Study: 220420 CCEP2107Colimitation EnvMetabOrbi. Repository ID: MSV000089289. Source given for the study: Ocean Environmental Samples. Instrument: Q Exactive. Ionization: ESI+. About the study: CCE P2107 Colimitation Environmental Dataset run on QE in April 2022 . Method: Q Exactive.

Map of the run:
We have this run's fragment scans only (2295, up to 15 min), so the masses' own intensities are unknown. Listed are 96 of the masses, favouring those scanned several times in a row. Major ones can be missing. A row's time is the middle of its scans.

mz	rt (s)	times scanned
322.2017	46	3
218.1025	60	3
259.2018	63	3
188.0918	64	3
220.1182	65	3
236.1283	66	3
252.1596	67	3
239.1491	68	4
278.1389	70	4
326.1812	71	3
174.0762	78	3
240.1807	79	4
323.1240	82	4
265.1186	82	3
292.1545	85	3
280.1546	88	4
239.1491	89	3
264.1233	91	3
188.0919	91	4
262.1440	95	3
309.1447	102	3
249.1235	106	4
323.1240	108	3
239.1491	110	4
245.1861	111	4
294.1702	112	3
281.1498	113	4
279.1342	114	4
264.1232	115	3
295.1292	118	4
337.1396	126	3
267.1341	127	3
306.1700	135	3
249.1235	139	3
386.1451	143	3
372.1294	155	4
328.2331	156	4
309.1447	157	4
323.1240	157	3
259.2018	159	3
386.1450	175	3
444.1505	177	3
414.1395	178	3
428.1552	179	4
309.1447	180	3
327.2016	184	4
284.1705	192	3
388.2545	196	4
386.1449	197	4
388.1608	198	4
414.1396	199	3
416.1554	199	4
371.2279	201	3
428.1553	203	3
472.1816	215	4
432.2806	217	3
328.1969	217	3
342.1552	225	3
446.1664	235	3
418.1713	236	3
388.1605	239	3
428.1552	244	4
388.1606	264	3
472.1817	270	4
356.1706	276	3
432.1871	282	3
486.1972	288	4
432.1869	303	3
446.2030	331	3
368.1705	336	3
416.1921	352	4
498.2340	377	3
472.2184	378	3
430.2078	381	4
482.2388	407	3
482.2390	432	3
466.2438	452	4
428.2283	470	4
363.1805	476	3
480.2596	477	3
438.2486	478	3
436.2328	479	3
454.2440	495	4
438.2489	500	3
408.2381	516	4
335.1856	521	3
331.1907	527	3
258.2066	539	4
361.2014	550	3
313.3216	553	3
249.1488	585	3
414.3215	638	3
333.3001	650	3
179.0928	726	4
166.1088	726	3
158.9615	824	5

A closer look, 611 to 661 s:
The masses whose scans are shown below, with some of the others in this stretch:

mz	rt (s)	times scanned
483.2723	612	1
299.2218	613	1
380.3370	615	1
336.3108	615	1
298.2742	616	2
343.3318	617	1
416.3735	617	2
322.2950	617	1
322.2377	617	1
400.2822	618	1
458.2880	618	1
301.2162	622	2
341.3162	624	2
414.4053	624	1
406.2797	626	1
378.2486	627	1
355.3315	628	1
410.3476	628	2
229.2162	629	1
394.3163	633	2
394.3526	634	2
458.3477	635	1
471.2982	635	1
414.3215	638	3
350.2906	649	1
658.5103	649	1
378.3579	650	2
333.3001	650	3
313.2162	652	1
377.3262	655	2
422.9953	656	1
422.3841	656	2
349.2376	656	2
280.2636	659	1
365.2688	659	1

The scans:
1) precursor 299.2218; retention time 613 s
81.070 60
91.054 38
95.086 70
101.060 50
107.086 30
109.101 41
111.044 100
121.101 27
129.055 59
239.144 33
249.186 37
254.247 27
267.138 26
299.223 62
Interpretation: Ion C17H31O4+, likely [M+H]+ of C17H30O4; structure open.
Peak assignments:
- 299.223 C17H31O4+ precursor
- 249.186 C16H25O2+
- 129.055 C6H9O3+
- 121.101 C9H13+
- 111.044 C6H7O2+
- 109.101 C8H13+
- 107.086 C8H11+
- 101.060 C5H9O2+
- 95.086 C7H11+
- 91.054 C7H7+
- 81.070 C6H9+

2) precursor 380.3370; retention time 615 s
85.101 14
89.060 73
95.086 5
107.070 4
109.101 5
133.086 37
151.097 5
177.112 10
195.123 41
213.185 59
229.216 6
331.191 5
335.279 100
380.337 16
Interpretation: [M+NH4]+ of C20H42O5; probably 3,6,9,12-Tetraoxatetracosan-1-ol, CCCCCCCCCCCCOCCOCCOCCOCCO or a near isomer.
Peak assignments:
- 380.337 C20H46NO5+ precursor
- 335.279 C18H39O5+
- 195.123 C8H19O5+
- 151.097 C6H15O4+
- 109.101 C8H13+
- 107.070 C4H11O3+
- 95.086 C7H11+
- 85.101 C6H13+
Ranked candidates for C20H42O5 [M+NH4]+:
- 3,6,9,12-Tetraoxatetracosan-1-ol, CCCCCCCCCCCCOCCOCCOCCOCCO: 0.27
- not listed: 0.73

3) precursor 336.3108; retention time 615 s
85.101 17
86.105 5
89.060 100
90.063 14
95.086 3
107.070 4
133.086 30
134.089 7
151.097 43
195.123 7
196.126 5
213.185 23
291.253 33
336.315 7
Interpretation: [M+NH4]+ of C18H38O4; probably Triethylene Glycol Monododecyl Ether, CCCCCCCCCCCCOCCOCCOCCO or a near isomer.
Peak assignments:
- 336.315 C18H42NO4+ precursor
- 291.253 C16H35O4+
- 151.097 C6H15O4+
- 107.070 C4H11O3+
- 85.101 C6H13+
Ranked candidates for C18H38O4 [M+NH4]+:
- Triethylene Glycol Monododecyl Ether, CCCCCCCCCCCCOCCOCCOCCO: 0.44
- not listed: 0.56

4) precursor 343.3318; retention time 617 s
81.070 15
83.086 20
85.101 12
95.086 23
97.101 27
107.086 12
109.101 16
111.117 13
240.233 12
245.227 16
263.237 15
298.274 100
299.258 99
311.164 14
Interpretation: Neutral losses: C2H7N to 298.274. Low-mass fragments fit 111.117 C8H15+, 109.101 C8H13+, 107.086 C8H11+, 97.101 C7H13+, 95.086 C7H11+, 85.101 C6H13+, 83.086 C6H11+, 81.070 C6H9+.

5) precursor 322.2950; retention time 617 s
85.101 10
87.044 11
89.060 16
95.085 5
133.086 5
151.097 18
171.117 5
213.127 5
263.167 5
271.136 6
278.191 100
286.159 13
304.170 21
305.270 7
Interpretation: Best ion formula, uncertain: C17H40NO4+. Much of the strong signal is not assigned to this ion.

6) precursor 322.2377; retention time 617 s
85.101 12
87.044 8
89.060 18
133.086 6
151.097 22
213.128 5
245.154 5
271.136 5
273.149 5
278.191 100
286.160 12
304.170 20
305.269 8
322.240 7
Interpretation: Ion C19H32NO3+, likely [M+NH4]+ of C19H28O3; structure open. Much of the strong signal is not assigned to this ion.

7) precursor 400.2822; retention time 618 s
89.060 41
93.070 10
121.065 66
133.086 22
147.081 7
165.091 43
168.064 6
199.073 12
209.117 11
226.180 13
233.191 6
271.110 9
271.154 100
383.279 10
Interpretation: Low-mass fragments fit 165.091 C10H13O2+, 133.086 C6H13O3+, 121.065 C8H9O+, 93.070 C7H9+, 89.060 C4H9O2+. Often a marker: 133.086 (polyethylene glycol unit), 89.060 (polyethylene glycol unit); isomers are possible.

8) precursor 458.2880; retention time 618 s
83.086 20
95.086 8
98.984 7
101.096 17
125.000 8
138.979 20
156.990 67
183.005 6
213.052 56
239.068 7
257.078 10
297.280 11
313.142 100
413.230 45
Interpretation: Neutral losses: C2H7N to 413.230. Low-mass fragments fit 101.096 C6H13O+, 95.086 C7H11+, 83.086 C6H11+. Formula candidates: C20H45NO8P+, score 0.21.

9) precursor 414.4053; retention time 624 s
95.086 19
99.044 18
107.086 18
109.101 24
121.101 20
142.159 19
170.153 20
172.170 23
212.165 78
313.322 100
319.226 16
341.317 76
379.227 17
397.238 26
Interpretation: Low-mass fragments fit 172.170 C10H22NO+, 142.159 C9H20N+, 121.101 C9H13+, 109.101 C8H13+, 107.086 C8H11+, 99.044 C5H7O2+, 95.086 C7H11+. Formula candidates: C24H52N3O2+, score 0.15.

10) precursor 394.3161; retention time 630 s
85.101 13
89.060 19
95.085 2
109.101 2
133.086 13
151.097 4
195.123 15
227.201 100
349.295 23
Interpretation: Ion C20H44NO6+, likely [M+NH4]+ of C20H40O6; structure open. Much of the strong signal is not assigned to this ion.

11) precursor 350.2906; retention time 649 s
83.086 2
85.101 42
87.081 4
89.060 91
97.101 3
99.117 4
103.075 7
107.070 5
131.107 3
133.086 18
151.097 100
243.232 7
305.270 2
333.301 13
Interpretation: Best ion formula, uncertain: C18H40NO5+.
Peak assignments:
- 243.232 C15H31O2+
- 151.097 C6H15O4+
- 107.070 C4H11O3+
- 103.075 C5H11O2+
- 99.117 C7H15+
- 85.101 C6H13+

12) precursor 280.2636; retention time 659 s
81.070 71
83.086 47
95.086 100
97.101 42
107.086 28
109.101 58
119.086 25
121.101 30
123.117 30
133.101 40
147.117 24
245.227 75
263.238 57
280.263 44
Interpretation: Probably FA 18:2 amide, C18H33NO, as [M+H]+.
Peak assignments:
- 280.263 C18H34NO+ precursor
- 263.238 C18H31O+
- 245.227 C18H29+
- 147.117 C11H15+
- 133.101 C10H13+
- 123.117 C9H15+
- 121.101 C9H13+
- 119.086 C9H11+
- 109.101 C8H13+
- 107.086 C8H11+
- 97.101 C7H13+
- 95.086 C7H11+
- 83.086 C6H11+
- 81.070 C6H9+

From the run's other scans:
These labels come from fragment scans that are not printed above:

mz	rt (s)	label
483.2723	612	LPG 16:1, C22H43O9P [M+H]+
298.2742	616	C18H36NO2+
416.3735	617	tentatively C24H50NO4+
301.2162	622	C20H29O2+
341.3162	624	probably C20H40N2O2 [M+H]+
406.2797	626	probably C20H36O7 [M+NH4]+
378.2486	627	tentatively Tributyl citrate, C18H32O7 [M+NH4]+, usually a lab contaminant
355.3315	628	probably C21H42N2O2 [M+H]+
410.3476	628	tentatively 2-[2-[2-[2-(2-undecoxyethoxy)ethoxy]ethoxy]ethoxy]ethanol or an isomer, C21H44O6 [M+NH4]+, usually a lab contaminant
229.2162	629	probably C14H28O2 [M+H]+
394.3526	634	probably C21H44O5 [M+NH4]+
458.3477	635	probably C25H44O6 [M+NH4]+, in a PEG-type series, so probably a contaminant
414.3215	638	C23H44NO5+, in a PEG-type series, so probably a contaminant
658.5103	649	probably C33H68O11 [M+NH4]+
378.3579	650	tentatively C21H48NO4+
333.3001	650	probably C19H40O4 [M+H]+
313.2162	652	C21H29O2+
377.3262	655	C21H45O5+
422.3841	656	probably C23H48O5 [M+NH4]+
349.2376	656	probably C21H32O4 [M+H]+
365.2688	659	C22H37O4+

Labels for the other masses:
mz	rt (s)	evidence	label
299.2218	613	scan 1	probably C17H30O4 [M+H]+
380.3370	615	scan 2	likely 3,6,9,12-Tetraoxatetracosan-1-ol or an isomer, C20H42O5 [M+NH4]+, usually a lab contaminant
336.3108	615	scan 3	likely Triethylene Glycol Monododecyl Ether or an isomer, C18H38O4 [M+NH4]+, usually a lab contaminant
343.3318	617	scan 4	unknown
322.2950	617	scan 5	tentatively C17H40NO4+ (the spectrum may be mixed)
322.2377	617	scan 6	probably C19H28O3 [M+NH4]+ (the spectrum may be mixed)
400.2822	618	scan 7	unknown
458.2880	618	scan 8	unknown
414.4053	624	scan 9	unknown
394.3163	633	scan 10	probably C20H40O6 [M+NH4]+ (the spectrum may be mixed)
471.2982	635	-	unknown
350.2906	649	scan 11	tentatively C18H40NO5+
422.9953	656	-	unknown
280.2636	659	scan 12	likely FA 18:2 amide, C18H33NO [M+H]+